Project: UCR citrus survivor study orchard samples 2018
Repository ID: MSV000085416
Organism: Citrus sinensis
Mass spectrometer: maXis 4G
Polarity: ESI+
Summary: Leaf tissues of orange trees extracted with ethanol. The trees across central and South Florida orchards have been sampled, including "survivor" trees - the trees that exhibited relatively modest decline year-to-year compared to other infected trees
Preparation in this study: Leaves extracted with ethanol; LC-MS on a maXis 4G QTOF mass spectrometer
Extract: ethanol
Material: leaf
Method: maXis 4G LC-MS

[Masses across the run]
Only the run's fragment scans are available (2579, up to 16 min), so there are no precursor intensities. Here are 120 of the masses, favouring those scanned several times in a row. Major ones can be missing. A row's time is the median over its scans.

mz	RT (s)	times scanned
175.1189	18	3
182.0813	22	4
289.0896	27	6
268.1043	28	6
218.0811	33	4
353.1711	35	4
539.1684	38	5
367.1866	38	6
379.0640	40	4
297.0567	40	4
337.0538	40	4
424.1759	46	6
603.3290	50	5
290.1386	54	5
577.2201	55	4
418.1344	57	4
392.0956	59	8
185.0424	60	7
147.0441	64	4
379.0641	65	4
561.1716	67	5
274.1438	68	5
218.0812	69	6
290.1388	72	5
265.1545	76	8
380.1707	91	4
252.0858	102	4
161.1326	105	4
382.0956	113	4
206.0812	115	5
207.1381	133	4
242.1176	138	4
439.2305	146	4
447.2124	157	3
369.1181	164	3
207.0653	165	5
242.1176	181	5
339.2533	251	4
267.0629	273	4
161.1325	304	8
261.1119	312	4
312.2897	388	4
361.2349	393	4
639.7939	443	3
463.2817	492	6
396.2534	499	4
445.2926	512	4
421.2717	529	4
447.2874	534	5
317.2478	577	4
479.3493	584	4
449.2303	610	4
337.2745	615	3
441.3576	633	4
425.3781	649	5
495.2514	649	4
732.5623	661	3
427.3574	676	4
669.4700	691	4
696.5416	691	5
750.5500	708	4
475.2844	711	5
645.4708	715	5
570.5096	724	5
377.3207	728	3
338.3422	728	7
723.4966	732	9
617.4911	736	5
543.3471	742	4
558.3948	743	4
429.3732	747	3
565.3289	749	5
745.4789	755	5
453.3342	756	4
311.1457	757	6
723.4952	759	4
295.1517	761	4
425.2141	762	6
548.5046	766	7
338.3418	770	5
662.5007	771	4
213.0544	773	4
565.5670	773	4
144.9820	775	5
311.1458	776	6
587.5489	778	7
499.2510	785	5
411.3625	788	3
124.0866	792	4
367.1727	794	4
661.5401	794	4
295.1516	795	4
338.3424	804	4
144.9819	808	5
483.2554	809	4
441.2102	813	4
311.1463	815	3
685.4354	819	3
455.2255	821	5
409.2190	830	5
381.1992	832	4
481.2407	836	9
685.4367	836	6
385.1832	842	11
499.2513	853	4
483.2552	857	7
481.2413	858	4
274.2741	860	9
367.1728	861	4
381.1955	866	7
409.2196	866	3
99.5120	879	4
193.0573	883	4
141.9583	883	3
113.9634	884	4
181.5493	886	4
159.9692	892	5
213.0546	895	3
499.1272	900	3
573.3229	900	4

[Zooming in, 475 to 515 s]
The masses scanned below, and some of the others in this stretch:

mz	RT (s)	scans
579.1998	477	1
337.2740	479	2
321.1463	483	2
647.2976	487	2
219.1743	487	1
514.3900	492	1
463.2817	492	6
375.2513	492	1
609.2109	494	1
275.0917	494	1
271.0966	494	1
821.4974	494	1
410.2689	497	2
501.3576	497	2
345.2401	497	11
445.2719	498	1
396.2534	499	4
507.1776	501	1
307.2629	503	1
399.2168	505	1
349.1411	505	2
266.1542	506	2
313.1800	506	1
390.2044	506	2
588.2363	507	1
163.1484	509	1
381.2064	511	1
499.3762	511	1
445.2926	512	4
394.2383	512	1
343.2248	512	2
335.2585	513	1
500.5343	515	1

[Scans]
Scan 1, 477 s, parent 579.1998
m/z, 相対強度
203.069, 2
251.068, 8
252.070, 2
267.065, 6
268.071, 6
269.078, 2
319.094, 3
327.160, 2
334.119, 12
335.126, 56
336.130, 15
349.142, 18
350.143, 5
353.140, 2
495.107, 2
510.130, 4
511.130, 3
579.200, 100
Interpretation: Ion C33H32NaO8+, likely [M+Na]+ of C33H32O8; structure open.
Candidates for C33H32O8 [M+Na]+, with the chance of each:
C=CC(C)(C)c1c2c(c(OC3c4c(ccc5ccc(=O)oc45)OC(C)(C)C3O)c3ccc(=O)oc13)C=CC(C)(C)O2 9%
C=CC(C)(C)c1c2c(cc3ccc(=O)oc13)C(OC1c3c(ccc4ccc(=O)oc34)OC(C)(C)C1O)=CC(C)(C)O2 3%
something else 88%
Peaks:
579.200: C33H32NaO8+ (precursor)
327.160: C20H23O4+
319.094: C18H16NaO4+
267.065: C16H11O4+
251.068: C14H12NaO3+

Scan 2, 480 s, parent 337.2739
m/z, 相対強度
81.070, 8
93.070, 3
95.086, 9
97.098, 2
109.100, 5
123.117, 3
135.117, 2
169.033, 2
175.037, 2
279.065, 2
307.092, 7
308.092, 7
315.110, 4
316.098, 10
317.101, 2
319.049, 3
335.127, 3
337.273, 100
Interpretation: The ion is C21H37O3+.

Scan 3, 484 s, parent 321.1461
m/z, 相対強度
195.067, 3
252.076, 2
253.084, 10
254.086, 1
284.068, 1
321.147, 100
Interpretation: Ion C19H22NaO3+, likely [M+Na]+ of C19H22O3; structure open. Another ion of the same compound would help confirm this.
Peaks:
321.147: C19H22NaO3+ (precursor)
253.084: C14H14NaO3+
252.076: C14H13NaO3+•

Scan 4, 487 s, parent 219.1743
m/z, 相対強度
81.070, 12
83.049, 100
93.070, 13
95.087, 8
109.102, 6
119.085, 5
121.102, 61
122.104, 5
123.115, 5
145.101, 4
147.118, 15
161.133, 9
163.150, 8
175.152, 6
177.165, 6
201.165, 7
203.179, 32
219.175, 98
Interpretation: The ion is C15H23O+. Class: Prenol lipids.
Peaks:
219.175: C15H23O+ (precursor)
161.133: C12H17+
147.118: C11H15+
145.101: C11H13+
121.102: C9H13+
119.085: C9H11+
93.070: C7H9+
83.049: C5H7O+
81.070: C6H9+

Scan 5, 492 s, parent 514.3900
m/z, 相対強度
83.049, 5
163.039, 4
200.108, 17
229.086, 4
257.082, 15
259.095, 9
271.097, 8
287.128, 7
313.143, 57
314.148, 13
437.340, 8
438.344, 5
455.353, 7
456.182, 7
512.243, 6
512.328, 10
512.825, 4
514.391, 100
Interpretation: Tentative composition C32H52NO4+. This scan alone may not settle the call.

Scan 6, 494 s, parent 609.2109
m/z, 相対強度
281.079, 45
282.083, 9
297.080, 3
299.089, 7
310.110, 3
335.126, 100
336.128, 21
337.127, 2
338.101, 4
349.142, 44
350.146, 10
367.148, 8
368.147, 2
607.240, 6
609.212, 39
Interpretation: Formula candidates: C22H38N2NaO16+ 0.34. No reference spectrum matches.

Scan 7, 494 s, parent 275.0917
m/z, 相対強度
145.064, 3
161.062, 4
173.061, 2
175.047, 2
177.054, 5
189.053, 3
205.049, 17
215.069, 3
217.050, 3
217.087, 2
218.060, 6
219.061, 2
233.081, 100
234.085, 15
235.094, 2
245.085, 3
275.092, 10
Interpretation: The ion is C15H15O5+.
Peaks:
275.092: C15H15O5+ (precursor)
233.081: C13H13O4+
205.049: C11H9O4+
177.054: C10H9O3+

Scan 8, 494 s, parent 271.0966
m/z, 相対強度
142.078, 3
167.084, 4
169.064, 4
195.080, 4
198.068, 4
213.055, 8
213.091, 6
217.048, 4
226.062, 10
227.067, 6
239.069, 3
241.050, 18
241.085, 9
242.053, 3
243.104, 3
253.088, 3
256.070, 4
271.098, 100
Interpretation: Ion C16H15O4+, likely [M+H]+ of C16H14O4; structure open.
Peaks:
271.098: C16H15O4+ (precursor)
241.085: C15H13O3+
241.050: C14H9O4+
239.069: C15H11O3+
226.062: C14H10O3+•
213.091: C14H13O2+
213.055: C13H9O3+
198.068: C13H10O2+•
195.080: C14H11O+
169.064: C12H9O+
142.078: C11H10+•

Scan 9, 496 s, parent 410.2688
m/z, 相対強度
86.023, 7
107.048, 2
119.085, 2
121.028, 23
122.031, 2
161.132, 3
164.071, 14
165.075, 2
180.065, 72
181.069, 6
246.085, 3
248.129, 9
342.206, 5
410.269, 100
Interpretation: Formula candidates: C26H36NO3+ 0.88. If right, neutral C26H35NO3, [M+H]+. If C26H36NO3+: fragments: 342.206 C21H28NO3+, 248.129 C14H18NO3+, 180.065 C9H10NO3+, 164.071 C9H10NO2+, 161.132 C12H17+, 121.028 C7H5O2+, 86.023 C3H4NO2+. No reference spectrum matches.

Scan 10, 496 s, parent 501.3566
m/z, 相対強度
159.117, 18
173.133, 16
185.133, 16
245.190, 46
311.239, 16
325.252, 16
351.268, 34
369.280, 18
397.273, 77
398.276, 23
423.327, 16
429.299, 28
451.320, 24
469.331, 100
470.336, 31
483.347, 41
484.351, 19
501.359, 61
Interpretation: The ion is C31H49O5+.
Peaks:
501.359: C31H49O5+ (precursor)
483.347: C31H47O4+
469.331: C30H45O4+
451.320: C30H43O3+
429.299: C27H41O4+
423.327: C29H43O2+
397.273: C26H37O3+
369.280: C25H37O2+
351.268: C25H35O+
325.252: C23H33O+
245.190: C17H25O+
185.133: C14H17+
173.133: C13H17+
159.117: C12H15+

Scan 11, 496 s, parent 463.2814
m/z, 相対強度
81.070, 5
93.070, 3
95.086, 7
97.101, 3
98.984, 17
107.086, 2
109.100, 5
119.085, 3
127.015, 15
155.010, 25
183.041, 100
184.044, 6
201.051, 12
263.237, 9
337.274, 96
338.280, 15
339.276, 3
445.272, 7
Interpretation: [M+H]+ of C23H43O7P; a weak lead is CCCCCC=CCC=CCCCCCCCC(=O)OCC(O)COP(=O)(O)OCC or something close to it. Class: Glycerophospholipids.
Candidates for C23H43O7P [M+H]+, with the chance of each:
CCCCCC=CCC=CCCCCCCCC(=O)OCC(O)COP(=O)(O)OCC 41%
CCCCCC=CCC=CCCCCCCCC(=O)OC(CO)COP(=O)(O)OCC (in silico) 5%
something else 54%
Peaks:
445.272: C23H42O6P+
337.274: C21H37O3+
263.237: C18H31O+
183.041: C5H12O5P+
155.010: C3H8O5P+
127.015: C2H8O4P+
109.100: C8H13+
98.984: H4O4P+
95.086: C7H11+
81.070: C6H9+

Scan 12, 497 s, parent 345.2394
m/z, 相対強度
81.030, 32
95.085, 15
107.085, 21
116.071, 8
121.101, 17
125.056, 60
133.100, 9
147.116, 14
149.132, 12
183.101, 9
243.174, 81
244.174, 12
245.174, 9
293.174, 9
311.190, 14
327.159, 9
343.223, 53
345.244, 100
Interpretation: Fragments with one fitting formula: 149.132 C11H17+, 121.101 C9H13+, 116.071 C5H10NO2+, 107.085 C8H11+, 95.085 C7H11+. No formula scored well. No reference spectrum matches.

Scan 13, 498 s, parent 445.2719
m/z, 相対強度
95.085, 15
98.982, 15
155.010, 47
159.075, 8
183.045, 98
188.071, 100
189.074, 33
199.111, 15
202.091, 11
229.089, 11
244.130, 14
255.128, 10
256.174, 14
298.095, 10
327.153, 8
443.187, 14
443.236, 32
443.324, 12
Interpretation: The ion is C23H42O6P+. Another ion of the same compound would help confirm this. Some main peaks are unassigned, so the spectrum may be mixed.

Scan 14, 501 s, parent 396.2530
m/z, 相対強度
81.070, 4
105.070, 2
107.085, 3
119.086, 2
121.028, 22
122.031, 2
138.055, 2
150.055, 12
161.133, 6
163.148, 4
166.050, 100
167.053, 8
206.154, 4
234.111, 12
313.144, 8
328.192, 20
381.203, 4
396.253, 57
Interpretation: Tentative composition C25H34NO3+.
Peaks:
396.253: C25H34NO3+ (precursor)
328.192: C20H26NO3+
206.154: C13H20NO+
166.050: C8H8NO3+
161.133: C12H17+
150.055: C8H8NO2+
121.028: C7H5O2+
81.070: C6H9+

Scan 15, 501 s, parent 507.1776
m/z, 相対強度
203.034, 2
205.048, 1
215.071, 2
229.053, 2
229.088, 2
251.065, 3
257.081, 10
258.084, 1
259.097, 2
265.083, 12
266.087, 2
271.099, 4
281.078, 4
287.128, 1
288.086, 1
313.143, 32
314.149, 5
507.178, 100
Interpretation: Ion C30H28NaO6+, likely [M+Na]+ of C30H28O6; structure open.
Candidates for C30H28O6 [M+Na]+, with the chance of each:
C=C(C)C1C(c2c(OC)ccc3ccc(=O)oc23)C=C(C)CC1c1c(OC)ccc2ccc(=O)oc12 6%
COc1ccc2ccc(=O)oc2c1C=CC1(C)CCC(C)=CC1c1c(OC)ccc2ccc(=O)oc12 6%
C=C(C)C1C(c2cc3ccc(=O)oc3cc2OC)C=C(C)CC1c1cc2ccc(=O)oc2cc1OC 5%
Dibothrioclinin II, Cc1cccc2oc(=O)c3c(c12)OC1(C)CC3C2C(C1)c1c(c3c(C)cccc3oc1=O)OC2(C)C 5%
Thamnosin, COc1cc2oc(=O)ccc2cc1C=CC1(C)CCC(C)=CC1c1cc2ccc(=O)oc2cc1OC 3%
something else 75%
Peaks:
507.178: C30H28NaO6+ (precursor)
313.143: C19H21O4+
287.128: C17H19O4+
281.078: C15H14NaO4+
265.083: C15H14NaO3+
259.097: C15H15O4+
257.081: C15H13O4+
215.071: C13H11O3+
205.048: C9H10NaO4+
203.034: C11H7O4+

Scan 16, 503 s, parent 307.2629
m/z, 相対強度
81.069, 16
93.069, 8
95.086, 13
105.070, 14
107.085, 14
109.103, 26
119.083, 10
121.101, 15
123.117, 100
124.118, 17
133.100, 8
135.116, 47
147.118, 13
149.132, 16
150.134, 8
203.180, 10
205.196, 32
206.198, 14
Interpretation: The ion is C20H35O2+.
Peaks:
205.196: C15H25+
203.180: C15H23+
149.132: C11H17+
135.116: C10H15+
123.117: C9H15+
121.101: C9H13+
107.085: C8H11+
105.070: C8H9+
95.086: C7H11+
93.069: C7H9+
81.069: C6H9+

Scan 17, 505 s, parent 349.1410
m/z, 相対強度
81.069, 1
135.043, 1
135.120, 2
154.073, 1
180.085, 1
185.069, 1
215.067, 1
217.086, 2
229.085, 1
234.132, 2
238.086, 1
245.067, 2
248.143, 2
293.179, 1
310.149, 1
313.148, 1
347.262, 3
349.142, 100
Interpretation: Tentative composition C20H22NaO4+. This scan alone may not settle the call.

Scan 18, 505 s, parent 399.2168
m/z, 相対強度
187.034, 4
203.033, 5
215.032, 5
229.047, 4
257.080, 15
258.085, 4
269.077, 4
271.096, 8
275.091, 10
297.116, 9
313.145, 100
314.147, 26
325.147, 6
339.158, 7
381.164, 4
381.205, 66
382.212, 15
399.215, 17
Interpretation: Ion C24H31O5+, likely [M+H]+ of C24H30O5; structure open. Class: Coumarins and derivatives.
Peaks:
399.215: C24H31O5+ (precursor)
382.212: C24H30O4+•
381.205: C24H29O4+
339.158: C21H23O4+
313.145: C19H21O4+
275.091: C15H15O5+
271.096: C16H15O4+
257.080: C15H13O4+
203.033: C11H7O4+

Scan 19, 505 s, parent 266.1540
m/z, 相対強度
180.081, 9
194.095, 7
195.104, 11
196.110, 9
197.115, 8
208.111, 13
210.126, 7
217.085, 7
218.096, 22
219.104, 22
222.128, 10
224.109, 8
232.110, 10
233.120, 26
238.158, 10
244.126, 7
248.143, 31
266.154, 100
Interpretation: The ion is C18H20NO+.
Peaks:
266.154: C18H20NO+ (precursor)
248.143: C18H18N+
233.120: C17H15N+•
222.128: C16H16N+
219.104: C16H13N+•
218.096: C16H12N+
195.104: C14H13N+•
180.081: C13H10N+

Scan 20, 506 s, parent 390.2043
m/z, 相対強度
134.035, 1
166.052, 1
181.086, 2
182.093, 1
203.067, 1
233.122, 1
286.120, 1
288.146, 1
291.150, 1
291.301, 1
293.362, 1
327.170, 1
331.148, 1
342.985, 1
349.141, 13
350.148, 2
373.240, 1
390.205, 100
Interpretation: The ion is C23H29NNaO3+. Another ion of the same compound would help confirm this.

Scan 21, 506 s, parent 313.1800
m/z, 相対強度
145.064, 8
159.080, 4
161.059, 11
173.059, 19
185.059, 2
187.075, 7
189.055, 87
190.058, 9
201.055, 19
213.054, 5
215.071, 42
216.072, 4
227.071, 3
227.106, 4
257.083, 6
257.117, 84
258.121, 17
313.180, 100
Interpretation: The ion is C20H25O3+.
Peaks:
313.180: C20H25O3+ (precursor)
257.117: C16H17O3+
227.106: C15H15O2+
215.071: C13H11O3+
213.054: C13H9O3+
201.055: C12H9O3+
189.055: C11H9O3+
187.075: C12H11O2+
173.059: C11H9O2+
161.059: C10H9O2+
159.080: C11H11O+
145.064: C10H9O+

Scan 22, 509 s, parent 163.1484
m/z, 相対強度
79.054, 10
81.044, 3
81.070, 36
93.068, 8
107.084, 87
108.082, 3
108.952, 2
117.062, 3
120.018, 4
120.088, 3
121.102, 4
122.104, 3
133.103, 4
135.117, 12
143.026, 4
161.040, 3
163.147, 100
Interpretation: The ion is C12H19+. This scan alone may not settle the call.

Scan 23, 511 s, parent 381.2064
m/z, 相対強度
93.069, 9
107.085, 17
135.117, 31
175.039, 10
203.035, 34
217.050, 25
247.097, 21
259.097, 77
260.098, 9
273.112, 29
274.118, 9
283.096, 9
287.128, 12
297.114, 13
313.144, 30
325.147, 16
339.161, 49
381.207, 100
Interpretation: Ion C24H29O4+, likely [M+H]+ of C24H28O4; structure open.
Candidates for C24H28O4 [M+H]+, with the chance of each:
Kinocoumarin, C=CC(C)(C)C1=Cc2c(c(C(C)(C)C=C)c3oc(=O)ccc3c2O)OC1(C)C 8%
Clausarin, C=CC(C)(C)c1cc2c(O)c3c(c(C(C)(C)C=C)c2oc1=O)OC(C)(C)C=C3 6%
something else 86%
Peaks:
381.207: C24H29O4+ (precursor)
339.161: C21H23O4+
313.144: C19H21O4+
287.128: C17H19O4+
283.096: C17H15O4+
273.112: C16H17O4+
259.097: C15H15O4+
247.097: C14H15O4+
217.050: C12H9O4+
203.035: C11H7O4+
175.039: C10H7O3+
135.117: C10H15+
107.085: C8H11+
93.069: C7H9+

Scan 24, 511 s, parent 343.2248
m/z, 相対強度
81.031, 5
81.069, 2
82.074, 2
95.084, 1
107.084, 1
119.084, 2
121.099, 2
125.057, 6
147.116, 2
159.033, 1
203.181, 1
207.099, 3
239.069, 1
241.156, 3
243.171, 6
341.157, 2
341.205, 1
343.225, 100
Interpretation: The ion is C20H32NaO3+.
Peaks:
343.225: C20H32NaO3+ (precursor)
243.171: C15H24NaO+
241.156: C15H22NaO+
207.099: C10H16NaO3+
147.116: C11H15+
125.057: C5H10NaO2+
81.069: C6H9+
81.031: C3H6NaO+

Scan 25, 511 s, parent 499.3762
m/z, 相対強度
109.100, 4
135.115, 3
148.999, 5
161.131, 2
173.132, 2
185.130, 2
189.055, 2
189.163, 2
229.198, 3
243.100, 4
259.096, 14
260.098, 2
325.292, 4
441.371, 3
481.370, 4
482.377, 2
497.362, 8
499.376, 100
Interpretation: Tentative composition C30H52NaO4+.

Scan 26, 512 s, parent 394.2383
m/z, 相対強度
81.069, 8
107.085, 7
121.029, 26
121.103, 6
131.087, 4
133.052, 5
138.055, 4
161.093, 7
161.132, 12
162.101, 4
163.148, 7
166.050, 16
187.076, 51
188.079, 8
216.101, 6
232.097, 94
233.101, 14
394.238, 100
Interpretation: Fragments with one fitting formula: 163.148 C12H19+, 161.132 C12H17+, 107.085 C8H11+. No formula scored well. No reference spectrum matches.

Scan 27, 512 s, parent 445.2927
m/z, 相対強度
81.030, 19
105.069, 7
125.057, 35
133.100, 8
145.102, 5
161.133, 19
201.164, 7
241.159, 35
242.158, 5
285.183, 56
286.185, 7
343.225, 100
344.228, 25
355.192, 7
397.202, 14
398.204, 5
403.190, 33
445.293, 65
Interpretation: Ion C25H42NaO5+, likely [M+Na]+ of C25H42O5; structure open. Class: Prenol lipids.
Peaks:
445.293: C25H42NaO5+ (precursor)
343.225: C20H32NaO3+
285.183: C17H26NaO2+
241.159: C17H21O+
201.164: C15H21+
161.133: C12H17+
145.102: C11H13+
133.100: C10H13+
125.057: C5H10NaO2+
105.069: C8H9+
81.030: C3H6NaO+

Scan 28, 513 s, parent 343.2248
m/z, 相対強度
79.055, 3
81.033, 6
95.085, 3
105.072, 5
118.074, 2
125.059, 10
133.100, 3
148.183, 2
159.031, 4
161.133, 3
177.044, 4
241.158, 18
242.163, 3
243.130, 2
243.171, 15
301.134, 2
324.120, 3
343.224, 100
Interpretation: Tentative composition C20H32NaO3+.
Peaks:
343.224: C20H32NaO3+ (precursor)
243.171: C15H24NaO+
241.158: C17H21O+
161.133: C12H17+
133.100: C10H13+
125.059: C7H9O2+
95.085: C7H11+
81.033: C5H5O+
79.055: C6H7+

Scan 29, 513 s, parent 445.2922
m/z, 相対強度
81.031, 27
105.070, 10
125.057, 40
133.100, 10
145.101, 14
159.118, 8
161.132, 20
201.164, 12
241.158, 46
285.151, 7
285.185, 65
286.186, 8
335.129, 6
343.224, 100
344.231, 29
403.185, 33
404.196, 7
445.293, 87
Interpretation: Ion C25H42NaO5+, likely [M+Na]+ of C25H42O5; structure open. Class: Prenol lipids.
Peaks:
445.293: C25H42NaO5+ (precursor)
344.231: C20H33NaO3+•
343.224: C20H32NaO3+
241.158: C17H21O+
201.164: C15H21+
161.132: C12H17+
145.101: C11H13+
133.100: C10H13+
125.057: C5H10NaO2+
105.070: C8H9+
81.031: C3H6NaO+

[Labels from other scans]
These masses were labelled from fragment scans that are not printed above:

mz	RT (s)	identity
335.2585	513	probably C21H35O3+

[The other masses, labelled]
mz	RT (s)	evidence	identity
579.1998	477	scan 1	probably C33H32O8 [M+Na]+
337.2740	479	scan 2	probably C21H37O3+
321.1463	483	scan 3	probably C19H22O3 [M+Na]+
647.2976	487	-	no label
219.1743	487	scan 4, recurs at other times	C15H23O+ (perhaps background, or a peak's tail)
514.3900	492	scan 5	tentatively C32H52NO4+
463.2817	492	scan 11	tentatively CCCCCC=CCC=CCCCCCCCC(=O)OCC(O)COP(=O)(O)OCC or an isomer, C23H43O7P [M+H]+
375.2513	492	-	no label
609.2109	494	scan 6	no label
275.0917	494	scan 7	C15H15O5+
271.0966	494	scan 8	probably C16H14O4 [M+H]+
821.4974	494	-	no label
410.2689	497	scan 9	no label
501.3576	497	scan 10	C31H49O5+
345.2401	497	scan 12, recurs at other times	no label (perhaps background, or a peak's tail)
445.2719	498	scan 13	probably C23H42O6P+ (the spectrum may be mixed)
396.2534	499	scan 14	tentatively C25H34NO3+
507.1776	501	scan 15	probably C30H28O6 [M+Na]+
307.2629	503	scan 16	C20H35O2+
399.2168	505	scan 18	probably C24H30O5 [M+H]+
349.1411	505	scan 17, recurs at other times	tentatively C20H22NaO4+ (perhaps background, or a peak's tail)
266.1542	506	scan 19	C18H20NO+
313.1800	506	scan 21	C20H25O3+
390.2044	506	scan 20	probably C23H29NNaO3+
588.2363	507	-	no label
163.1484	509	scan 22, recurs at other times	probably C12H19+ (perhaps background, or a peak's tail)
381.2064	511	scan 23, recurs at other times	probably C24H28O4 [M+H]+ (perhaps background, or a peak's tail)
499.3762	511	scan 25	tentatively C30H52NaO4+
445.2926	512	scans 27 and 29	probably C25H42O5 [M+Na]+
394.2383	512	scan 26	no label
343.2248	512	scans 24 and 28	C20H32NaO3+
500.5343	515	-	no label